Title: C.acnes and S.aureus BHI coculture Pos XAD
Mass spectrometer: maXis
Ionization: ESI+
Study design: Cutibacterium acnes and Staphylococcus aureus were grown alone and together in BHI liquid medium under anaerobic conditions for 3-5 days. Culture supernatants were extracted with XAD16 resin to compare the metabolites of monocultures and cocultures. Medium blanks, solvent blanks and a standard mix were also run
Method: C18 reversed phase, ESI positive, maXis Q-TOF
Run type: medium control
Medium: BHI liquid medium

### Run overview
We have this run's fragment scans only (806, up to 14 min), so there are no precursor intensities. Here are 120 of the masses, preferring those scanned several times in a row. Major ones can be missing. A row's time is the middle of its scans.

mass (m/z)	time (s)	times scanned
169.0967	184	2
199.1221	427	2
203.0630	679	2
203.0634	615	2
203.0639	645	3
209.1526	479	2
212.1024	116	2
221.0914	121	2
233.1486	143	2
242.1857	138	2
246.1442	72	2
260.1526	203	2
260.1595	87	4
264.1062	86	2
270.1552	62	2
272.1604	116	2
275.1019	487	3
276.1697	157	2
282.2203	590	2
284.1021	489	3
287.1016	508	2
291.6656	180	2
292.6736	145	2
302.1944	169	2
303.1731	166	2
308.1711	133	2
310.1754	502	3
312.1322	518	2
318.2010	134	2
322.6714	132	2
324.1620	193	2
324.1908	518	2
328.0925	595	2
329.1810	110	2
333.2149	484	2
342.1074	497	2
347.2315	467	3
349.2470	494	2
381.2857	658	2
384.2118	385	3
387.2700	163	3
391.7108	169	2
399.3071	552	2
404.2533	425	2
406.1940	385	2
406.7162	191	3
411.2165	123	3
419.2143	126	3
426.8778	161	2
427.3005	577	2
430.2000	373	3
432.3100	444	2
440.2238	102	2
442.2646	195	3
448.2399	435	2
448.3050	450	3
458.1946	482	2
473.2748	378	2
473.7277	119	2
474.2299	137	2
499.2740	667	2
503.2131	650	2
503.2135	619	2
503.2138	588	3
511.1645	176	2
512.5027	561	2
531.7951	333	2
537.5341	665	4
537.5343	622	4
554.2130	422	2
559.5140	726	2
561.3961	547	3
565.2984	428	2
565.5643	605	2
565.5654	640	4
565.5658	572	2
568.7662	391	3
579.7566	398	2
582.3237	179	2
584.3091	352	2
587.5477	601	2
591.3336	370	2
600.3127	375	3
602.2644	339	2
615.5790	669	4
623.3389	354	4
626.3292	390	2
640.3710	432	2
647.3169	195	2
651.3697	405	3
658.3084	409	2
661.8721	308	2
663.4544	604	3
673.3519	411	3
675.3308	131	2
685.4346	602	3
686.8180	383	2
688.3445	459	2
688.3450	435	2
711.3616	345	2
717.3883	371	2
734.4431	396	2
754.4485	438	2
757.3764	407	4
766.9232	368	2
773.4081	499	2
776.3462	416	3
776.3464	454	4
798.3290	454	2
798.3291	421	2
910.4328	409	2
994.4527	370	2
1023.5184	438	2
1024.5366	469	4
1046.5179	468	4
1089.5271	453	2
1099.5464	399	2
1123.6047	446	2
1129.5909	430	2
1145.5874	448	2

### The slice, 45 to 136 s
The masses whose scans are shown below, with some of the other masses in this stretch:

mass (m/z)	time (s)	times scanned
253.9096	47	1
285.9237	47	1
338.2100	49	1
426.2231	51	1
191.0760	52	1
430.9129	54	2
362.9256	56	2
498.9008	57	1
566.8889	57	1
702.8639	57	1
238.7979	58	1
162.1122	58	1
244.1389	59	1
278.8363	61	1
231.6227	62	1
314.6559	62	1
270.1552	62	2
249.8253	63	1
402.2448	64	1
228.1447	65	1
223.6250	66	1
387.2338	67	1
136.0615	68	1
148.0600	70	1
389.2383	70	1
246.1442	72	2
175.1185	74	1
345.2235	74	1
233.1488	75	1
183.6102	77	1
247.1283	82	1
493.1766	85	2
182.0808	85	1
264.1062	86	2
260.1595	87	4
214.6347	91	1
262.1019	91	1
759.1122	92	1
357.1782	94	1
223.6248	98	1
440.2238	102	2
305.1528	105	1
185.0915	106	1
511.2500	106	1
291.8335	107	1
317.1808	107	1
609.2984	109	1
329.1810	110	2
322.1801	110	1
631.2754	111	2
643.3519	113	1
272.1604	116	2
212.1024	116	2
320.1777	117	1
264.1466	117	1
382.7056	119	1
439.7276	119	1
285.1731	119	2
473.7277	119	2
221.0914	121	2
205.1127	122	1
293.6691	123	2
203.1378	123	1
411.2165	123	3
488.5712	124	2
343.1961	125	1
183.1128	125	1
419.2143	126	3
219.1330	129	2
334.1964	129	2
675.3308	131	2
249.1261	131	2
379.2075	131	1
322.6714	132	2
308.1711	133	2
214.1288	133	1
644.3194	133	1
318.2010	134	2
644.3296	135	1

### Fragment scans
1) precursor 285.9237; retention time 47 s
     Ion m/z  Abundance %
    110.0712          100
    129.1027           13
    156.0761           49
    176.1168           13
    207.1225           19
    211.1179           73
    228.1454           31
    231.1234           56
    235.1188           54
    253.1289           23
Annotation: Not annotated.

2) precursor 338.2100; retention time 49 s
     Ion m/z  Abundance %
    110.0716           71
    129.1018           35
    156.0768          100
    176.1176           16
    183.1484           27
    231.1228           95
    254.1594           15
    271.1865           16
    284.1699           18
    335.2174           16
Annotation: Unknown.

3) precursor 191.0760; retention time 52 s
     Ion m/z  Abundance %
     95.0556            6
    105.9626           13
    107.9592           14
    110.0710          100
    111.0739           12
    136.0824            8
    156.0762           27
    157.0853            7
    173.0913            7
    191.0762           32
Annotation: Unassigned.

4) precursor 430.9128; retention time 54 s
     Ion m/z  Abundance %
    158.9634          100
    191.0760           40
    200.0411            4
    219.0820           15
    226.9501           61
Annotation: Likely salt cluster ion. (p = 0.95)

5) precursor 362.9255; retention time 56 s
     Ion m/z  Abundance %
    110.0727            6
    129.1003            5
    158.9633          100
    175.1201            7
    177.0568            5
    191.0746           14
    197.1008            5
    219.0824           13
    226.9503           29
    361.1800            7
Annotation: Likely salt cluster ion. (p = 0.96)

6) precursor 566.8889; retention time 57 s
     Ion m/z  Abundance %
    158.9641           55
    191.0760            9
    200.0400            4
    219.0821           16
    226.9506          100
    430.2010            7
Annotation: Likely salt cluster ion. A better scan would help confirm this. (p = 0.74)

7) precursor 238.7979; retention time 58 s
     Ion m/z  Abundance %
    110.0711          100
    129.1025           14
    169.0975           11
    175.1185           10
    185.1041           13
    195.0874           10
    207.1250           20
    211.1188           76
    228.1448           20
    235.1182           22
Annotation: No annotation.

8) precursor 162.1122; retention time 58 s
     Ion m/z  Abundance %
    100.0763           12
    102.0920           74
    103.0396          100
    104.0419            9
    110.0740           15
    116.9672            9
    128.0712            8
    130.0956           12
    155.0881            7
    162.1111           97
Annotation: Losses from the precursor: C3H9N to 103.0396, C2H4O2 to 102.0920. Composition C7H16NO3+; not identified further. A better scan would help confirm this. (p = 0.98)

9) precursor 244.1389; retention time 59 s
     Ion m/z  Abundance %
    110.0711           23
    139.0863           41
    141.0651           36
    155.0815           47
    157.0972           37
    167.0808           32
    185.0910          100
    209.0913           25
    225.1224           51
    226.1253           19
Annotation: Fragments with one fitting formula: 141.0651 C6H9N2O2+. Ranked ion formulas (unconfirmed): C9H18N5O3+ 0.82. The first would be C9H17N5O3 as [M+H]+.

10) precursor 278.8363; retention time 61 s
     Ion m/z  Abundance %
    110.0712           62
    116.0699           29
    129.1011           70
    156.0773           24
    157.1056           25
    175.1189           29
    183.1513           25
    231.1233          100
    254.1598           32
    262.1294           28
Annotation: Not annotated.

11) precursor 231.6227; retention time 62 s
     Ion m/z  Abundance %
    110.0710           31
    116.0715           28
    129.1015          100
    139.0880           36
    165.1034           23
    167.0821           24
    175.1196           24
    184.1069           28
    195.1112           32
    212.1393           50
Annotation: Unassigned.

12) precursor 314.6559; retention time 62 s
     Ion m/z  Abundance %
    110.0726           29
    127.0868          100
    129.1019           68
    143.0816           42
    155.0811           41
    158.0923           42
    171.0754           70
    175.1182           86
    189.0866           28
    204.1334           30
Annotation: Unknown.

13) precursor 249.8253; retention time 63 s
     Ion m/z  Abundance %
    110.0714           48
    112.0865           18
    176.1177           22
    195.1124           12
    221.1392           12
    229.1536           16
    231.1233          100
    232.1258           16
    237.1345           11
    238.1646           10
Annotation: Unknown.

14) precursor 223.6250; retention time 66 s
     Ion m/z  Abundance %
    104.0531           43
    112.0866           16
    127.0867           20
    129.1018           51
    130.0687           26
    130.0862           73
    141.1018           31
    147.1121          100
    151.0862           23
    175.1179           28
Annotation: Unassigned.

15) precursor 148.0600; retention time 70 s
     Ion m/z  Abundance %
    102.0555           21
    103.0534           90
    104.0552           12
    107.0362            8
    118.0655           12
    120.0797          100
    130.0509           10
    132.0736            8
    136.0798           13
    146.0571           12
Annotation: Losses from the precursor: CH2O2 to 102.0555. Ion C5H10NO4+, likely [M+H]+ of C5H9NO4; structure open. Much of the strong signal is not assigned to this ion.

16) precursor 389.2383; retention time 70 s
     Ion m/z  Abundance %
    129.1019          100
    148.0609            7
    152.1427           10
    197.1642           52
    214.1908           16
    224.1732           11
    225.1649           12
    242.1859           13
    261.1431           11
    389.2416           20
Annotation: Ion C17H33N4O6+, likely [M+H]+ of C17H32N4O6; structure open. (p = 0.97). Likely class: Polypeptides.
Candidates for C17H32N4O6 [M+H]+, with the chance of each:
  0.08 Lys-Leu-Glu, CC(C)CC(NC(=O)C(N)CCCCN)C(=O)NC(CCC(=O)O)C(=O)O
  0.06 Lys-Ile-Glu, CCC(C)C(NC(=O)C(N)CCCCN)C(=O)NC(CCC(=O)O)C(=O)O
  0.86 something else

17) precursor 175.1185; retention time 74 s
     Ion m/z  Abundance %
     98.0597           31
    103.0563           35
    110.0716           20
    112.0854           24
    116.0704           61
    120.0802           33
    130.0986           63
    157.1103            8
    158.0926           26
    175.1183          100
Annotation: Losses from the precursor: NH3 to 158.0926. Composition C6H15N4O2+; not identified further.

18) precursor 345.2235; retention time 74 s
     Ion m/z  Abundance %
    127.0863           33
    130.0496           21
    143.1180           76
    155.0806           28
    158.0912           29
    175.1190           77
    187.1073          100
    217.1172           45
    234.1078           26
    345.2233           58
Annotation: Tentatively Gly-Ile-Arg, CCC(C)C(NC(=O)CN)C(=O)NC(CCCN=C(N)N)C(=O)O or a related isomer (C14H28N6O4, [M+H]+). (p = 0.50) Likely class: Polypeptides.

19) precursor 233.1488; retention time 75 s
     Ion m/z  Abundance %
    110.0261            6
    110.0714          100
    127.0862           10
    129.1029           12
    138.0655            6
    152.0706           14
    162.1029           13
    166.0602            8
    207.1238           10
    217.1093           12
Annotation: Ranked ion formulas (unconfirmed): C10H21N2O4+ 0.23.

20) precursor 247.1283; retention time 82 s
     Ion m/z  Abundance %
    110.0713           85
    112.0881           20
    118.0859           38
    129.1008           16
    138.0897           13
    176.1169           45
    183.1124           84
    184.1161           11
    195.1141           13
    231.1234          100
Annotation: Losses from the precursor: CH2O2 + H2O to 183.1124, C5H7NO3 to 118.0859. Assigned ions: 183.1124 C9H15N2O2+, 129.1008 C6H13N2O+, 118.0859 C5H12NO2+. Ion C10H19N2O5+, likely [M+H]+ of C10H18N2O5; structure open. (p = 0.74). Likely class: Carboxylic acids and derivatives.
Candidates for C10H18N2O5 [M+H]+, with the chance of each:
  0.19 H-glu-val-oh, CC(C)C(NC(=O)C(N)CCC(=O)O)C(=O)O
  0.81 something else

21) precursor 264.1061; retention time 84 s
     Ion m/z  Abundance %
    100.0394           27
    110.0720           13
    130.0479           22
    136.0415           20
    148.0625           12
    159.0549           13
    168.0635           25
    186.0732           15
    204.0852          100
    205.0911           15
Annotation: Losses from the precursor: C2H4O2 to 204.0852. Composition C10H18NO7+; not identified further. A better scan would help confirm this.

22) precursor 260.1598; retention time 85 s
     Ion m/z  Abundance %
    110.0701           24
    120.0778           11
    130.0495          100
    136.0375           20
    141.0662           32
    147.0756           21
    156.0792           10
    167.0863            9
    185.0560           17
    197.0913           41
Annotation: Ion C11H22N3O4+, likely [M+H]+ of C11H21N3O4; structure open. (p = 0.83) Likely class: Carboxylic acids and derivatives. A better scan would help confirm this.

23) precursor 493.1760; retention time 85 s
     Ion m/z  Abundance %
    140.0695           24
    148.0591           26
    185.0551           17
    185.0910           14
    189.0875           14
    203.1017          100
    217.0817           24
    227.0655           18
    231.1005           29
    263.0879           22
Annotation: Ion C18H29N4O12+, likely [M+H]+ of C18H28N4O12; structure open. (p = 0.88). Likely class: Polypeptides.
Candidates for C18H28N4O12 [M+H]+, with the chance of each:
  0.12 CC(O)C(N)C(=O)NC(CCC(=O)O)C(=O)NC(CC(=O)O)C(=O)NC(CCC(=O)O)C(=O)O (in silico)
  0.88 something else

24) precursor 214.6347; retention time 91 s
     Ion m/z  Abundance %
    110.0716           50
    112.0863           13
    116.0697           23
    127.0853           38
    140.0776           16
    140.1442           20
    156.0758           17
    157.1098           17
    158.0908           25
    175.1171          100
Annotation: No confident match or formula.

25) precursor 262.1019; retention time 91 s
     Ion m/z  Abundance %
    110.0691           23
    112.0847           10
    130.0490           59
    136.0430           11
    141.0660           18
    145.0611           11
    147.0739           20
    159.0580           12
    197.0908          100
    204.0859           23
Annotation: Tentative composition C9H16N3O6+. A better scan would help confirm this.

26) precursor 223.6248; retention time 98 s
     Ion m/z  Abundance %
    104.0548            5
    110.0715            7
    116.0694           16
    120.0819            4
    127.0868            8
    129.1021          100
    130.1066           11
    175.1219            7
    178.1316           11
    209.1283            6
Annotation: No confident match or formula.

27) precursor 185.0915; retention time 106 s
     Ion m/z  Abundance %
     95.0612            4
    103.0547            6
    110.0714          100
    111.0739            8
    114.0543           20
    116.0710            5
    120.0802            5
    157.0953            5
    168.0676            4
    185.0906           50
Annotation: Tentative composition C8H13N2O3+. A better scan would help confirm this. (p = 0.89).
Candidates for C8H12N2O3 [M+H]+, with the chance of each:
  0.12 S,R,R-cyclo(Ala, OHPro), CC1N=C(O)C2CC(O)CN2C1=O
  0.03 O=C1NC(CO)C(=O)N2CCCC12
  0.85 something else

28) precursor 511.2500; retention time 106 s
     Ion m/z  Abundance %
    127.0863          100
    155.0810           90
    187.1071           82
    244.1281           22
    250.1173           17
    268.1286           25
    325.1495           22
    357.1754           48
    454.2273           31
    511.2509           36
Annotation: Peaks explained: 454.2273 C20H32N5O7+, 357.1754 C15H25N4O6+, 268.1286 C12H18N3O4+, 187.1071 C8H15N2O3+, 155.0810 C7H11N2O2+, 127.0863 C6H11N2O+. Tentatively CC(NC(=O)C1CCCN1C(=O)CNC(=O)C1CC(O)CN1C(=O)C1CCCN1C(=O)CN)C(=O)O or a related isomer (C22H34N6O8, [M+H]+). (p = 0.59) Likely class: Polypeptides.

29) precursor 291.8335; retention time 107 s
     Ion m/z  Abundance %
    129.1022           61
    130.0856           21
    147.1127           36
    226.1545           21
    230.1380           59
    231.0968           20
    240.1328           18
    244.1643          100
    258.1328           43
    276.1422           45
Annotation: Unknown.

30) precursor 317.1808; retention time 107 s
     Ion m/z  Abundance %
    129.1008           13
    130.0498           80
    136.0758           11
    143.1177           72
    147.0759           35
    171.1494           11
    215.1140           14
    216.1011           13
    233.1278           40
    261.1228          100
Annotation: Ion C13H25N4O5+, likely [M+H]+ of C13H24N4O5; structure open. (p = 0.77)

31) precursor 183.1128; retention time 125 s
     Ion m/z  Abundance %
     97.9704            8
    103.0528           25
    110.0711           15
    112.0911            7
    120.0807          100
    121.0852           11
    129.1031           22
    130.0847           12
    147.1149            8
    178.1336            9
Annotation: Tentative composition C9H15N2O2+. May be an in-source fragment. (p = 0.75)

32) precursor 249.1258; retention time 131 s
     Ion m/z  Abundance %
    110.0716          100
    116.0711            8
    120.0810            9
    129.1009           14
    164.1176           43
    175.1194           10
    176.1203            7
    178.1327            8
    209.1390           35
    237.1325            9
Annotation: Fragments with one fitting formula: 116.0711 C5H10NO2+.

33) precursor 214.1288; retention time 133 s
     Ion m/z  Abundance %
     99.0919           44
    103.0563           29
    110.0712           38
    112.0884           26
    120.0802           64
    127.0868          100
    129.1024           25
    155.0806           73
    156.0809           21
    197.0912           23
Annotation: Tentative composition C8H16N5O2+. This spectrum alone may not be enough to confirm it. (p = 0.71).
Candidates for C8H15N5O2 [M+H]+, with the chance of each:
  0.30 2-[3-[(2S)-3,6-dioxopiperazin-2-yl]propyl]guanidine, NC(N)=NCCCC1NC(=O)CNC1=O
  0.70 something else

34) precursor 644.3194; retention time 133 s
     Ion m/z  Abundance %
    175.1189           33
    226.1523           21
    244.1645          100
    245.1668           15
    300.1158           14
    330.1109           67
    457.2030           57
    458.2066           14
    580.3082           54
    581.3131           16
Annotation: Unknown.

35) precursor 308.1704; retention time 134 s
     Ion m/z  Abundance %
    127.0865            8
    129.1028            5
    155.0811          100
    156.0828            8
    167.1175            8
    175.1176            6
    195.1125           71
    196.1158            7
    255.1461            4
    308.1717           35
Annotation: Fragments with one fitting formula: 127.0865 C6H11N2O+. Ranked ion formulas (unconfirmed): C14H22N5O3+ 0.15.

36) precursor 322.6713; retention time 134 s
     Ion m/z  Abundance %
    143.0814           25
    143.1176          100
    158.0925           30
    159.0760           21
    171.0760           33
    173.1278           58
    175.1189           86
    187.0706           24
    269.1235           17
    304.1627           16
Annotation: Unassigned.

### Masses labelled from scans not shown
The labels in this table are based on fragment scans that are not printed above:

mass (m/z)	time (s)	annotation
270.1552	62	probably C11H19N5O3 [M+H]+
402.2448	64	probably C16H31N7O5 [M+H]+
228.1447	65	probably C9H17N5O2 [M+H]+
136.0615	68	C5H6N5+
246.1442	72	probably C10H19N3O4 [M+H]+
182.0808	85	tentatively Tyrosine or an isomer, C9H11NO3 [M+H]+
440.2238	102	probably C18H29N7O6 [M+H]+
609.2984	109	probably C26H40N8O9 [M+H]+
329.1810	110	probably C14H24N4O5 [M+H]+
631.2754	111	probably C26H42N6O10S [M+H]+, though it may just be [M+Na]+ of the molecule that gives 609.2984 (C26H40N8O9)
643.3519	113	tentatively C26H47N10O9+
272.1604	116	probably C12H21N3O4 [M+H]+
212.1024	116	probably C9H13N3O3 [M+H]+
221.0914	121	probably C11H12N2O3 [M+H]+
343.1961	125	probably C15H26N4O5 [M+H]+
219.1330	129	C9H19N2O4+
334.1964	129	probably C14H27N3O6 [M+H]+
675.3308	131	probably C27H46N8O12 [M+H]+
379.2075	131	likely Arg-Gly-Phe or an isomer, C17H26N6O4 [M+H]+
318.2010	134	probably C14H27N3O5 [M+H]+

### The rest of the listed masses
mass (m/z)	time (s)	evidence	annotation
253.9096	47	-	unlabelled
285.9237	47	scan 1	unlabelled
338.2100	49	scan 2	unlabelled
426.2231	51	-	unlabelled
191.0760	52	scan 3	unlabelled
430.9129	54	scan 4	probably a salt cluster ion
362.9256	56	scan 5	probably a salt cluster ion
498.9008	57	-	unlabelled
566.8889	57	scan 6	probably a salt cluster ion
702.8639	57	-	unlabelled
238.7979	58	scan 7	unlabelled
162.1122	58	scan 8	probably C7H16NO3+
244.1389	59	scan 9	unlabelled
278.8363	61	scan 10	unlabelled
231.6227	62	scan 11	unlabelled
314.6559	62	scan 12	unlabelled
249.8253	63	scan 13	unlabelled
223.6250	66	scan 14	unlabelled
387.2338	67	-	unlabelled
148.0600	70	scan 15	probably C5H9NO4 [M+H]+ (the spectrum may be mixed)
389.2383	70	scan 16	probably C17H32N4O6 [M+H]+
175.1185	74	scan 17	probably C6H15N4O2+
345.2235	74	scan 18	tentatively Gly-Ile-Arg or an isomer, C14H28N6O4 [M+H]+
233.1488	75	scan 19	unlabelled
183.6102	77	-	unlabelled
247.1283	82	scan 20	probably C10H18N2O5 [M+H]+
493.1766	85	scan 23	probably C18H28N4O12 [M+H]+
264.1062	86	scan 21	probably C10H18NO7+
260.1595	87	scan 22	probably C11H21N3O4 [M+H]+
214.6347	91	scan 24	unlabelled
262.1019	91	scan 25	tentatively C9H16N3O6+
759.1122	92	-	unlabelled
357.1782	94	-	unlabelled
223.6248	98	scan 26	unlabelled
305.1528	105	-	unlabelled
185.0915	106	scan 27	tentatively C8H13N2O3+
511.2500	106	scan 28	tentatively CC(NC(=O)C1CCCN1C(=O)CNC(=O)C1CC(O)CN1C(=O)C1CCCN1C(=O)CN)C(=O)O or an isomer, C22H34N6O8 [M+H]+
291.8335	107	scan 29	unlabelled
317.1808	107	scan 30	probably C13H24N4O5 [M+H]+
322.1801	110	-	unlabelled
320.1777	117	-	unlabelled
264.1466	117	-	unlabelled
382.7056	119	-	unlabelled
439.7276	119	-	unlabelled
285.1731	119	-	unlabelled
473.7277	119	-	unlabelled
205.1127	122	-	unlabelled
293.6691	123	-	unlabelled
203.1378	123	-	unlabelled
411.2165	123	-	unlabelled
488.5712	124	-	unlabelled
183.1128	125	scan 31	tentatively C9H15N2O2+
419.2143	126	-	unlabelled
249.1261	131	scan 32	unlabelled
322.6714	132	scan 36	unlabelled
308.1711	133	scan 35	unlabelled
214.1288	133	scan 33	tentatively C8H16N5O2+
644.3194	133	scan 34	unlabelled
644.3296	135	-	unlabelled